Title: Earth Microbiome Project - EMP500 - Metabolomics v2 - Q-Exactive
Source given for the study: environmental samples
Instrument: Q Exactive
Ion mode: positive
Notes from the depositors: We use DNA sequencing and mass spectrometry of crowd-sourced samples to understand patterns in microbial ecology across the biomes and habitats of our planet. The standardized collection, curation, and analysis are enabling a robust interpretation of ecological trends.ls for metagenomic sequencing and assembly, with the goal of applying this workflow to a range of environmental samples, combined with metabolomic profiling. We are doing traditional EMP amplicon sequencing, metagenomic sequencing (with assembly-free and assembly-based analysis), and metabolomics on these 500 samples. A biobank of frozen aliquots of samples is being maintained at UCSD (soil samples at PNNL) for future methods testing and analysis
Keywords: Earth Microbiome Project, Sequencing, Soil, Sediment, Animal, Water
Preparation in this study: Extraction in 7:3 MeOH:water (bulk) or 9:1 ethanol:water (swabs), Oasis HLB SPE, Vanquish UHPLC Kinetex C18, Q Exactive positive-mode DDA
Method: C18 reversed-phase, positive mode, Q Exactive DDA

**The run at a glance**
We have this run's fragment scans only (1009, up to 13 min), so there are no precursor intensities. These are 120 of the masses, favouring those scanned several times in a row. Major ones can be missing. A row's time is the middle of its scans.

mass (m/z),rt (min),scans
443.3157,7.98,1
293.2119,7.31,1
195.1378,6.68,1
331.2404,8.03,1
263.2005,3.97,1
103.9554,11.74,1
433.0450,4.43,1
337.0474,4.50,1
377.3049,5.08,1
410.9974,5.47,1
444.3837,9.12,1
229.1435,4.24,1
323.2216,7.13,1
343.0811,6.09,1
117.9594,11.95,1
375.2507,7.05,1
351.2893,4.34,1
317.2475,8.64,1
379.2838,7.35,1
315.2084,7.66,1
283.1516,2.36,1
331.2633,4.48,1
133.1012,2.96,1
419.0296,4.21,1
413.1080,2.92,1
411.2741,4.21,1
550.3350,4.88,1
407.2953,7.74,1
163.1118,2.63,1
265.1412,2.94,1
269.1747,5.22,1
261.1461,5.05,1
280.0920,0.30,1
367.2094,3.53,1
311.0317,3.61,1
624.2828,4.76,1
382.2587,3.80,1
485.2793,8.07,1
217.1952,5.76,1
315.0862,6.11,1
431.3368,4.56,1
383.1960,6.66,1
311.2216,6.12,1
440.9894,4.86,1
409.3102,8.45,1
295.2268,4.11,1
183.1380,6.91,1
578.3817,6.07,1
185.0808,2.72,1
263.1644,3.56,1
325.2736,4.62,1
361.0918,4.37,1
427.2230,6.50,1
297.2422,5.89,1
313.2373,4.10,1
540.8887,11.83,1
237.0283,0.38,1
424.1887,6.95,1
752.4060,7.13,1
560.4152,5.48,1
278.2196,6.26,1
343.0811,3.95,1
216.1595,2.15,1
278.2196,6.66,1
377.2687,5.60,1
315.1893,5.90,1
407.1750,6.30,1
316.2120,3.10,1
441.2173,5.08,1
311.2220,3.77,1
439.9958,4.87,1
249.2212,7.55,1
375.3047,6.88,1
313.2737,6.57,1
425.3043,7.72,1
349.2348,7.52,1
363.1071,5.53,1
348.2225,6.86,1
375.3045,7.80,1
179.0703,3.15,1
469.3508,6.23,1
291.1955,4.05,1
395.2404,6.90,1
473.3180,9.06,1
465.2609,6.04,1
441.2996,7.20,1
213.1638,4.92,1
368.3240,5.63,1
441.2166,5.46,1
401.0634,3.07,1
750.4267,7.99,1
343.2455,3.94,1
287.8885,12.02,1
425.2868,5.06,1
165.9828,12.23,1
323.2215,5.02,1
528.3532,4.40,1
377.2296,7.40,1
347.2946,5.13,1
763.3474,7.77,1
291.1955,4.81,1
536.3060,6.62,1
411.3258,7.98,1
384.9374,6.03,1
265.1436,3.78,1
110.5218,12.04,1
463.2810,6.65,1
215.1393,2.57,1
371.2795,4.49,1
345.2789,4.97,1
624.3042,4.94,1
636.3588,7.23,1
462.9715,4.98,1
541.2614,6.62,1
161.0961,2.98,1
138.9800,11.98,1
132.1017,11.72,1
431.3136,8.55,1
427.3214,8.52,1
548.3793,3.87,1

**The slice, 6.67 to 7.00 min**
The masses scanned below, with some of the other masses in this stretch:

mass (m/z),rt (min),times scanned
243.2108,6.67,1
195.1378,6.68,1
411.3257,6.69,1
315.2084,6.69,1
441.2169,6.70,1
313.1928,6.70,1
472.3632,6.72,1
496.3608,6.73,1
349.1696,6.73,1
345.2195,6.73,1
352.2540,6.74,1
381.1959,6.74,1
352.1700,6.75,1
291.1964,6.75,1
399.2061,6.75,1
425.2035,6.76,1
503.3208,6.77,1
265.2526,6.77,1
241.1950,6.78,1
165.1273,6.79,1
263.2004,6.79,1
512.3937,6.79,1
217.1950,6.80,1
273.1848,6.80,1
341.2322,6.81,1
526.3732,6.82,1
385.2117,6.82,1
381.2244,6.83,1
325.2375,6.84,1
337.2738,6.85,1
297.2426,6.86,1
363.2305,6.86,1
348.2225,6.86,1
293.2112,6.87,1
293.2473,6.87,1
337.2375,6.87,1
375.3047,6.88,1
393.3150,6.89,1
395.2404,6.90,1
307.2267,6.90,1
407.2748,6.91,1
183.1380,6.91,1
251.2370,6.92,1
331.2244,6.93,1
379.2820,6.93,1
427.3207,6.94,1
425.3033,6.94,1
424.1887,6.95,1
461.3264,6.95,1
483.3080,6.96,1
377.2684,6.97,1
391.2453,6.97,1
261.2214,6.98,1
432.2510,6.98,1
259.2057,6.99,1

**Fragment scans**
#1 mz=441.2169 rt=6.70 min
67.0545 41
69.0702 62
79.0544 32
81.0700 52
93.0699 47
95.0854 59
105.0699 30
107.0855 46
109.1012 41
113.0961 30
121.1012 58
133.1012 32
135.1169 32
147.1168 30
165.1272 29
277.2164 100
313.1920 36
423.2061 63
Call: Tentative formulas, best first: C19H39O7P2+, score 0.65; C20H33N4O5S+, score 0.18. If right, neutral C19H38O7P2, [M+H]+. Assuming C19H39O7P2+: assigned ions: 423.2061 C19H37O6P2+, 313.1920 C17H30O3P+, 277.2164 C18H29O2+, 165.1272 C11H17O+, 113.0961 C7H13O+, 109.1012 C8H13+, 107.0855 C8H11+, 105.0699 C8H9+, 95.0854 C7H11+, 93.0699 C7H9+, 81.0700 C6H9+, 79.0544 C6H7+, 69.0702 C5H9+, 67.0545 C5H7+. Neutral losses: H2O to 423.2061.

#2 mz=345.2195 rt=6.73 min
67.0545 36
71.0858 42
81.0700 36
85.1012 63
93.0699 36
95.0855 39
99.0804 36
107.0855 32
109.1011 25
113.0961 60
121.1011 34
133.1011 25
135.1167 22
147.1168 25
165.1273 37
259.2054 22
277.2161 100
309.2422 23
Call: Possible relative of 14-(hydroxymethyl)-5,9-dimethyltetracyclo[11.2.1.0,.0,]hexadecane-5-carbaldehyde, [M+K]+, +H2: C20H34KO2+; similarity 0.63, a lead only. Tentative formulas, best first: C20H34KO2+, score 0.12. Neutral losses: HCl to 309.2422. Low-mass fragments fit 165.1273 C11H17O+, 113.0961 C7H13O+, 109.1011 C8H13+, 107.0855 C8H11+, 99.0804 C6H11O+, 95.0855 C7H11+, 93.0699 C7H9+, 85.1012 C6H13+, 81.0700 C6H9+, 71.0858 C5H11+, 67.0545 C5H7+.

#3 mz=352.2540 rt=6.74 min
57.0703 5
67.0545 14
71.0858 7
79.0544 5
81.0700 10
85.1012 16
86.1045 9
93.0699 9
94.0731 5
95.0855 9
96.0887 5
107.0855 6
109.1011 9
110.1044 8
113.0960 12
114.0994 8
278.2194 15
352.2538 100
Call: Low-mass fragments fit 113.0960 C7H13O+, 109.1011 C8H13+, 107.0855 C8H11+, 95.0855 C7H11+, 93.0699 C7H9+, 85.1012 C6H13+, 81.0700 C6H9+, 79.0544 C6H7+, 71.0858 C5H11+, 67.0545 C5H7+, 57.0703 C4H9+.

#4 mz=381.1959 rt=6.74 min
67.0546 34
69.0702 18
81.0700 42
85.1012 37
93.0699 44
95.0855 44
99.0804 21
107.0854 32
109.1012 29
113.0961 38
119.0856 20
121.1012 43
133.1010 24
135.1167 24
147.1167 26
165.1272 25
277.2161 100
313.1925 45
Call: Low-mass fragments fit 165.1272 C11H17O+, 119.0856 C9H11+, 113.0961 C7H13O+, 109.1012 C8H13+, 107.0854 C8H11+, 99.0804 C6H11O+, 95.0855 C7H11+, 93.0699 C7H9+, 85.1012 C6H13+, 81.0700 C6H9+, 69.0702 C5H9+, 67.0546 C5H7+.

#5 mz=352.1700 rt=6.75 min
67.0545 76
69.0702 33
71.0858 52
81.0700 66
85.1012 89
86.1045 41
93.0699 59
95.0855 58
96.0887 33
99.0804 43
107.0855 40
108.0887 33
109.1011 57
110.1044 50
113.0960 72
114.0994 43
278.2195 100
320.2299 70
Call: Low-mass fragments fit 113.0960 C7H13O+, 109.1011 C8H13+, 107.0855 C8H11+, 99.0804 C6H11O+, 95.0855 C7H11+, 93.0699 C7H9+, 85.1012 C6H13+, 81.0700 C6H9+, 71.0858 C5H11+, 69.0702 C5H9+, 67.0545 C5H7+.

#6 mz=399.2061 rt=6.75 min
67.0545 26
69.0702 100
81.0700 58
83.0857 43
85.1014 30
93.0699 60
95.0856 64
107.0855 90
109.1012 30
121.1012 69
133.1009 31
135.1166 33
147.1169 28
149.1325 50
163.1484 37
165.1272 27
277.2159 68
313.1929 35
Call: Tentative formulas, best first: C22H33NaO3P+, score 0.13. Low-mass fragments fit 165.1272 C11H17O+, 163.1484 C12H19+, 149.1325 C11H17+, 109.1012 C8H13+, 107.0855 C8H11+, 95.0856 C7H11+, 93.0699 C7H9+, 85.1014 C6H13+, 83.0857 C6H11+, 81.0700 C6H9+, 69.0702 C5H9+, 67.0545 C5H7+.

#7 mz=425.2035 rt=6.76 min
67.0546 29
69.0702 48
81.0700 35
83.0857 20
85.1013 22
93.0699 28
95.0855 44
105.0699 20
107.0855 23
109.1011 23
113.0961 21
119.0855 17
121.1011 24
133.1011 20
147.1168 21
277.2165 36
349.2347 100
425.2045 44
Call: Low-mass fragments fit 119.0855 C9H11+, 113.0961 C7H13O+, 109.1011 C8H13+, 107.0855 C8H11+, 105.0699 C8H9+, 95.0855 C7H11+, 93.0699 C7H9+, 85.1013 C6H13+, 83.0857 C6H11+, 81.0700 C6H9+, 69.0702 C5H9+, 67.0546 C5H7+.

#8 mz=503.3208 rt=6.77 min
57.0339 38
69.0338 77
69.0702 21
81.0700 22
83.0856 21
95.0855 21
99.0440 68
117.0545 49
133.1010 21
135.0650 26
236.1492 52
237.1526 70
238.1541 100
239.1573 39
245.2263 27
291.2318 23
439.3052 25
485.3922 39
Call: Neutral losses: CH2O2 + H2O to 439.3052. Low-mass fragments fit 135.0650 C5H11O4+, 117.0545 C5H9O3+, 99.0440 C5H7O2+, 95.0855 C7H11+, 83.0856 C6H11+, 81.0700 C6H9+, 69.0702 C5H9+, 69.0338 C4H5O+, 57.0339 C3H5O+.

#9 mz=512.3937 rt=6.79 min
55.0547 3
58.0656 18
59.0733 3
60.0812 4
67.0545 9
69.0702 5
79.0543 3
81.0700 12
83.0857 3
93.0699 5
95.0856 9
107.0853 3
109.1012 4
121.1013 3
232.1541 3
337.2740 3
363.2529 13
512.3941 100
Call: [M+H]+ of LDGTS 19:2, C29H53NO6 (rule-based lipid annotation).
Peak assignments:
  m/z 55.0547 C4H7+
  m/z 58.0656 C3H8N+
  m/z 67.0545 C5H7+
  m/z 69.0702 C5H9+
  m/z 79.0543 C6H7+
  m/z 81.0700 C6H9+
  m/z 83.0857 C6H11+
  m/z 93.0699 C7H9+
  m/z 95.0856 C7H11+
  m/z 107.0853 C8H11+
  m/z 109.1012 C8H13+
  m/z 232.1541 C11H22NO4+
  m/z 337.2740 C21H37O3+ (C8H17NO3 lost)
  m/z 512.3941 C29H54NO6+ (precursor)

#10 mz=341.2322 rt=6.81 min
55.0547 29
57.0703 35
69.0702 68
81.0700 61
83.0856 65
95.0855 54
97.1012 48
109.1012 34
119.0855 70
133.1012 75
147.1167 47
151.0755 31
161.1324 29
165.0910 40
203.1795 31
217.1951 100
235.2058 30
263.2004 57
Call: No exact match. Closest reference: Acaranoic acid, CCCCCCCCCCC1CC(C(=O)O)C(C)C(=O)O1 ([M+H]+ 299.2217), shifted by +42.0106 (+C2H2O). Ion C19H33O5+, neutral C19H32O5. Reads as an acetyl group added. Treat the relationship as a lead only.
Peak assignments:
  m/z 55.0547 C4H7+
  m/z 57.0703 C4H9+
  m/z 69.0702 C5H9+
  m/z 81.0700 C6H9+
  m/z 83.0856 C6H11+
  m/z 95.0855 C7H11+
  m/z 97.1012 C7H13+
  m/z 109.1012 C8H13+
  m/z 119.0855 C9H11+
  m/z 151.0755 C9H11O2+ (C10H22O3 lost)
  m/z 161.1324 C12H17+ (C7H16O5 lost)
  m/z 165.0910 C10H13O2+ (C9H20O3 lost)
  m/z 217.1951 C16H25+ (C3H8O5 lost)
  m/z 235.2058 C16H27O+ (C3H6O4 lost)
  m/z 263.2004 C17H27O2+ (C2H6O3 lost)

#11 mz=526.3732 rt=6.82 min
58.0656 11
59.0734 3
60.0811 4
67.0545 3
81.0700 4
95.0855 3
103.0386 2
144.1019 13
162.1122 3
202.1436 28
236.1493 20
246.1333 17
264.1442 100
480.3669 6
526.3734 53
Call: Ion formula probably C29H52NO7+. This ion alone may not settle the call. Estimated probability 0.51.
Peak assignments:
  m/z 58.0656 C3H8N+
  m/z 144.1019 C7H14NO2+
  m/z 202.1436 C10H20NO3+
  m/z 236.1493 C10H22NO5+
  m/z 246.1333 C11H20NO5+
  m/z 264.1442 C11H22NO6+
  m/z 480.3669 C28H50NO5+ (CH2O2 lost)
  m/z 526.3734 C29H52NO7+ (precursor)

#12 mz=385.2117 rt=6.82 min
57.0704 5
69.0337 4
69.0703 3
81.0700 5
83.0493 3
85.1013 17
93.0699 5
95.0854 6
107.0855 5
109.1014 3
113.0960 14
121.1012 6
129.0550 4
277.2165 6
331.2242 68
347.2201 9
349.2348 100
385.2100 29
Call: Ion C19H35ClNaO4+, likely [M+Na]+ of C19H35ClO4; structure open. A better scan would help confirm this. Estimated probability 0.74.
Peak assignments:
  m/z 57.0704 C4H9+
  m/z 69.0337 C4H5O+
  m/z 81.0700 C6H9+
  m/z 85.1013 C6H13+
  m/z 93.0699 C7H9+
  m/z 95.0854 C7H11+
  m/z 107.0855 C8H11+
  m/z 113.0960 C7H13O+
  m/z 277.2165 C18H29O2+
  m/z 349.2348 C19H34NaO4+ (HCl lost)
  m/z 385.2100 C19H35ClNaO4+ (precursor)

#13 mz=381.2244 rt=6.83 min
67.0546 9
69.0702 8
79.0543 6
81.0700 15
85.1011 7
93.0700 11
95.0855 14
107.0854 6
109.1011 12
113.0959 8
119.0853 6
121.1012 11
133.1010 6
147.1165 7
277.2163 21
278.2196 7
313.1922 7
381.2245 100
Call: Ion formula probably C19H34NaO6+. This ion alone may not settle the call. Estimated probability 0.68.
Peak assignments:
  m/z 67.0546 C5H7+
  m/z 69.0702 C5H9+
  m/z 79.0543 C6H7+
  m/z 81.0700 C6H9+
  m/z 85.1011 C6H13+
  m/z 93.0700 C7H9+
  m/z 95.0855 C7H11+
  m/z 107.0854 C8H11+
  m/z 109.1011 C8H13+
  m/z 113.0959 C7H13O+
  m/z 119.0853 C9H11+
  m/z 277.2163 C18H29O2+
  m/z 381.2245 C19H34NaO6+ (precursor)

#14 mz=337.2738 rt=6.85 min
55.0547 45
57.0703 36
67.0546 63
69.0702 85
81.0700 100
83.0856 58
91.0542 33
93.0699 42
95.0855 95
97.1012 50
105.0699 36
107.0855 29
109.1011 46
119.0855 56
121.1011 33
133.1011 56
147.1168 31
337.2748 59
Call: Tentatively the lipid MG 18:2 (C21H38O4, [M+H-H2O]+). Estimated probability 0.69.
Peak assignments:
  m/z 55.0547 C4H7+
  m/z 57.0703 C4H9+
  m/z 67.0546 C5H7+
  m/z 69.0702 C5H9+
  m/z 81.0700 C6H9+
  m/z 83.0856 C6H11+
  m/z 91.0542 C7H7+
  m/z 93.0699 C7H9+
  m/z 95.0855 C7H11+
  m/z 97.1012 C7H13+
  m/z 105.0699 C8H9+
  m/z 107.0855 C8H11+
  m/z 109.1011 C8H13+
  m/z 119.0855 C9H11+
  m/z 337.2748 C21H37O3+ (precursor)

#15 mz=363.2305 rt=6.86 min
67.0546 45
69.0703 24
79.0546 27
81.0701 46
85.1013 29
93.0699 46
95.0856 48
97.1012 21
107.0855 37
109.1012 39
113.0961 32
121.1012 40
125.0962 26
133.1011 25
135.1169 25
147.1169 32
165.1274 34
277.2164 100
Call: Elutes with scan 12, and together they fit one molecule, C19H35ClO4, as [M+Na]+ there and [M+H]+ here. Going by this scan only: Low-mass fragments fit 165.1274 C11H17O+, 125.0962 C8H13O+, 113.0961 C7H13O+, 109.1012 C8H13+, 107.0855 C8H11+, 97.1012 C7H13+, 95.0856 C7H11+, 93.0699 C7H9+, 85.1013 C6H13+, 81.0701 C6H9+, 79.0546 C6H7+, 69.0703 C5H9+, 67.0546 C5H7+.

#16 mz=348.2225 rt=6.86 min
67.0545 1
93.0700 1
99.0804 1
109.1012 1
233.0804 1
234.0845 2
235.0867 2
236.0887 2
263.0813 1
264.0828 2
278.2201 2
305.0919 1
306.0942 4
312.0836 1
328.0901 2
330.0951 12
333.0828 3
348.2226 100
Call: Ion formula probably C19H32NaO4+. The selected precursor is its M+1 isotope peak.

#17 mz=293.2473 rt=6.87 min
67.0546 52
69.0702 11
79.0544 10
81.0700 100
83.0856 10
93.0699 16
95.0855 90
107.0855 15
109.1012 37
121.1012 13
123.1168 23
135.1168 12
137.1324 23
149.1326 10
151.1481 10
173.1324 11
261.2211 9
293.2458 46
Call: Tentatively the lipid FA 18:3 methyl ester (C19H32O2, [M+H]+). Estimated probability 0.59.
Peak assignments:
  m/z 67.0546 C5H7+
  m/z 69.0702 C5H9+
  m/z 79.0544 C6H7+
  m/z 81.0700 C6H9+
  m/z 83.0856 C6H11+
  m/z 93.0699 C7H9+
  m/z 95.0855 C7H11+ (C12H22O2 lost)
  m/z 107.0855 C8H11+ (C11H22O2 lost)
  m/z 109.1012 C8H13+ (C11H20O2 lost)
  m/z 137.1324 C10H17+ (C9H16O2 lost)
  m/z 149.1326 C11H17+ (C8H16O2 lost)
  m/z 151.1481 C11H19+ (C8H14O2 lost)
  m/z 261.2211 C18H29O+ (CH4O lost)
  m/z 293.2458 C19H33O2+ (precursor)

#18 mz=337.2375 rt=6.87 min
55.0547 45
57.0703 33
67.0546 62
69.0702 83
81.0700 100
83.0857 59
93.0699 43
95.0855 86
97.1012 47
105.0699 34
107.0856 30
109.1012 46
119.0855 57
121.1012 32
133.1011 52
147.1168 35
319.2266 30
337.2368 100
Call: Composition C20H33O4+; not identified further. A better scan would help confirm this. Estimated probability 0.97.
Peak assignments:
  m/z 55.0547 C4H7+
  m/z 57.0703 C4H9+
  m/z 67.0546 C5H7+
  m/z 69.0702 C5H9+
  m/z 81.0700 C6H9+
  m/z 83.0857 C6H11+
  m/z 93.0699 C7H9+
  m/z 95.0855 C7H11+
  m/z 97.1012 C7H13+
  m/z 105.0699 C8H9+
  m/z 107.0856 C8H11+
  m/z 109.1012 C8H13+
  m/z 119.0855 C9H11+
  m/z 319.2266 C20H31O3+ (H2O lost)
  m/z 337.2368 C20H33O4+ (precursor)

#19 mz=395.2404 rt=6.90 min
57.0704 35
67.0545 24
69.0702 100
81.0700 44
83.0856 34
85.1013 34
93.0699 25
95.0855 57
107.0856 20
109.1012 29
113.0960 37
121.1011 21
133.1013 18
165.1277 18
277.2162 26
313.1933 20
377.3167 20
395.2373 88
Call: Tentative formulas, best first: C20H36NaO6+, score 0.10. Low-mass fragments fit 165.1277 C11H17O+, 113.0960 C7H13O+, 109.1012 C8H13+, 107.0856 C8H11+, 95.0855 C7H11+, 93.0699 C7H9+, 85.1013 C6H13+, 83.0856 C6H11+, 81.0700 C6H9+, 69.0702 C5H9+, 67.0545 C5H7+.

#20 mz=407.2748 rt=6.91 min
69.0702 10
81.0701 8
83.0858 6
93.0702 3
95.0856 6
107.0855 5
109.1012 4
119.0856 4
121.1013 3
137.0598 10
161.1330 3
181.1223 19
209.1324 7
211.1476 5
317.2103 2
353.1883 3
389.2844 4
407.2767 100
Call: Tentative formulas, best first: C19H39N2O7+, score 0.16. Low-mass fragments fit 137.0598 C8H9O2+, 119.0856 C9H11+, 109.1012 C8H13+, 107.0855 C8H11+, 95.0856 C7H11+, 93.0702 C7H9+, 83.0858 C6H11+, 81.0701 C6H9+, 69.0702 C5H9+.

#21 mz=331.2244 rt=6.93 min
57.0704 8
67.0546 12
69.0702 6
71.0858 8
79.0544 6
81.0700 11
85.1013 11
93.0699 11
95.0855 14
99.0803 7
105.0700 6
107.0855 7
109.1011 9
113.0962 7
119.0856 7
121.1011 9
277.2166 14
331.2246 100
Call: Tentatively the lipid FA 18:3;O methyl ester (C19H32O3, [M+Na]+). This ion alone may not settle the call. Estimated probability 0.60.
Peak assignments:
  m/z 57.0704 C4H9+
  m/z 67.0546 C5H7+
  m/z 69.0702 C5H9+
  m/z 71.0858 C5H11+
  m/z 79.0544 C6H7+
  m/z 81.0700 C6H9+
  m/z 85.1013 C6H13+
  m/z 93.0699 C7H9+
  m/z 95.0855 C7H11+
  m/z 99.0803 C6H11O+
  m/z 105.0700 C8H9+
  m/z 107.0855 C8H11+
  m/z 109.1011 C8H13+
  m/z 113.0962 C7H13O+
  m/z 119.0856 C9H11+
  m/z 277.2166 C18H29O2+ (CH3NaO lost)
  m/z 331.2246 C19H32NaO3+ (precursor)

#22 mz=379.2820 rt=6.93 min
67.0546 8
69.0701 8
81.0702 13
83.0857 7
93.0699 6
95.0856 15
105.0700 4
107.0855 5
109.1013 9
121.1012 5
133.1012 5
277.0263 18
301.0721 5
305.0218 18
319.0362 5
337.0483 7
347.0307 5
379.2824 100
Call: Composition C21H40NaO4+; not identified further. Estimated probability 0.94. Class: Glycerolipids. This ion alone may not settle the call.
Peak assignments:
  m/z 67.0546 C5H7+
  m/z 69.0701 C5H9+
  m/z 81.0702 C6H9+
  m/z 83.0857 C6H11+
  m/z 93.0699 C7H9+
  m/z 95.0856 C7H11+
  m/z 105.0700 C8H9+
  m/z 107.0855 C8H11+
  m/z 109.1013 C8H13+
  m/z 379.2824 C21H40NaO4+ (precursor)

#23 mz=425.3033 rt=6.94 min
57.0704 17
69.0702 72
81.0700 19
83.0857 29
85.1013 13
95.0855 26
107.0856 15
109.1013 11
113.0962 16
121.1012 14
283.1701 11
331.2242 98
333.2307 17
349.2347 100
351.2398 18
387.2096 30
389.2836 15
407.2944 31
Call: Ion formula probably C28H41O3+. A better scan would help confirm this. Estimated probability 0.87.
Peak assignments:
  m/z 57.0704 C4H9+
  m/z 69.0702 C5H9+
  m/z 81.0700 C6H9+
  m/z 83.0857 C6H11+
  m/z 85.1013 C6H13+
  m/z 95.0855 C7H11+
  m/z 107.0856 C8H11+
  m/z 109.1013 C8H13+
  m/z 113.0962 C7H13O+
  m/z 283.1701 C19H23O2+ (C9H18O lost)
  m/z 389.2836 C28H37O+ (2 H2O lost)
  m/z 407.2944 C28H39O2+ (H2O lost)

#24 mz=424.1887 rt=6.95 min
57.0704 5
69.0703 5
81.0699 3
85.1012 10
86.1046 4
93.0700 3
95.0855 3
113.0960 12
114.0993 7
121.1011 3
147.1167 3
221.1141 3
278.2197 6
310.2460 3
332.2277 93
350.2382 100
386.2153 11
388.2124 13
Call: Neutral losses: HCl to 388.2124. Low-mass fragments fit 113.0960 C7H13O+, 85.1012 C6H13+, 69.0703 C5H9+.

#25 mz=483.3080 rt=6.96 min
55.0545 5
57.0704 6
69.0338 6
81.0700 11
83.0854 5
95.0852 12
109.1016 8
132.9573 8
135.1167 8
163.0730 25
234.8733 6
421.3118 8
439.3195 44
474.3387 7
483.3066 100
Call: Ion C28H44NaO5+, likely [M+Na]+ of C28H44O5; structure open. Estimated probability 0.87.
Peak assignments:
  m/z 55.0545 C4H7+
  m/z 57.0704 C4H9+
  m/z 69.0338 C4H5O+
  m/z 81.0700 C6H9+
  m/z 83.0854 C6H11+
  m/z 95.0852 C7H11+
  m/z 109.1016 C8H13+
  m/z 163.0730 C8H12NaO2+
  m/z 483.3066 C28H44NaO5+ (precursor)

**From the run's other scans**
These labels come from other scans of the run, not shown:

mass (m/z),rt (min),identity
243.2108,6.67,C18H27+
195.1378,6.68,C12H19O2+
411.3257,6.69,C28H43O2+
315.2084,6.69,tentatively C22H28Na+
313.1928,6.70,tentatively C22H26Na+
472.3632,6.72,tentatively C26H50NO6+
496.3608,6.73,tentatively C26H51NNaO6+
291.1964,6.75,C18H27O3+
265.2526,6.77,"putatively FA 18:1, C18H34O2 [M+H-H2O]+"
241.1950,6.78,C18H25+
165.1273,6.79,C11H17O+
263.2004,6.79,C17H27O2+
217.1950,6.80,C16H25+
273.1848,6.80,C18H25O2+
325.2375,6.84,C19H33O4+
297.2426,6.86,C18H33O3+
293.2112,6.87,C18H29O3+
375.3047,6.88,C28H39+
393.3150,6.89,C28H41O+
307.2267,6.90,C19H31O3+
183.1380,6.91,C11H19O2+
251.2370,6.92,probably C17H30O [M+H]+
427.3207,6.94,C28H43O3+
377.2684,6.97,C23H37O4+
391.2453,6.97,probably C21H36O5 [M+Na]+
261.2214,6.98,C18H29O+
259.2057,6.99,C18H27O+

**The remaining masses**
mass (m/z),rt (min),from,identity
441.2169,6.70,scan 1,unknown
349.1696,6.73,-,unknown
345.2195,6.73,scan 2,unknown
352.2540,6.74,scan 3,unknown
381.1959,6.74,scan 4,unknown
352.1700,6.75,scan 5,unknown
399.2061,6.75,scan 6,unknown
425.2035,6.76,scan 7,unknown
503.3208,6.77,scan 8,unknown
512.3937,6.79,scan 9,"LDGTS 19:2, C29H53NO6 [M+H]+"
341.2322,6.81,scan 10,probably C19H32O5 [M+H]+
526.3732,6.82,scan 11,tentatively C29H52NO7+
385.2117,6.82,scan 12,probably C19H35ClO4 [M+Na]+
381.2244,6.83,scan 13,tentatively C19H34NaO6+
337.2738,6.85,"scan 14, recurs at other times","tentatively MG 18:2, C21H38O4 [M+H-H2O]+ (perhaps background, or a peak's tail)"
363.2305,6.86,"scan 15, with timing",probably [M+H]+ of the molecule that gives 385.2117 (C19H35ClO4)
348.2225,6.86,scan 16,perhaps an isotope peak of C19H32NaO4+
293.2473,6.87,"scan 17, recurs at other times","tentatively FA 18:3 methyl ester, C19H32O2 [M+H]+ (perhaps background, or a peak's tail)"
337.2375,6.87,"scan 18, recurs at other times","probably C20H33O4+ (perhaps background, or a peak's tail)"
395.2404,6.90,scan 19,unknown
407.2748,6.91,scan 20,unknown
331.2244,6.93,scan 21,"tentatively FA 18:3;O methyl ester, C19H32O3 [M+Na]+"
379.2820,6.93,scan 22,probably C21H40NaO4+
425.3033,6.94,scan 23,tentatively C28H41O3+
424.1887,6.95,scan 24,unknown
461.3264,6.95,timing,probably [M+H]+ of the molecule that gives 483.3080 (C28H44O5)
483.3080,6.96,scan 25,probably C28H44O5 [M+Na]+
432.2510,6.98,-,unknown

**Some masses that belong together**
- At 6.82 min, 2 masses probably come from one molecule, C19H35ClO4: 385.2117 [M+Na]+ and 363.2305 [M+H]+.
- At 6.96 min, 2 masses probably come from one molecule, C28H44O5: 483.3080 [M+Na]+ and 461.3264 [M+H]+.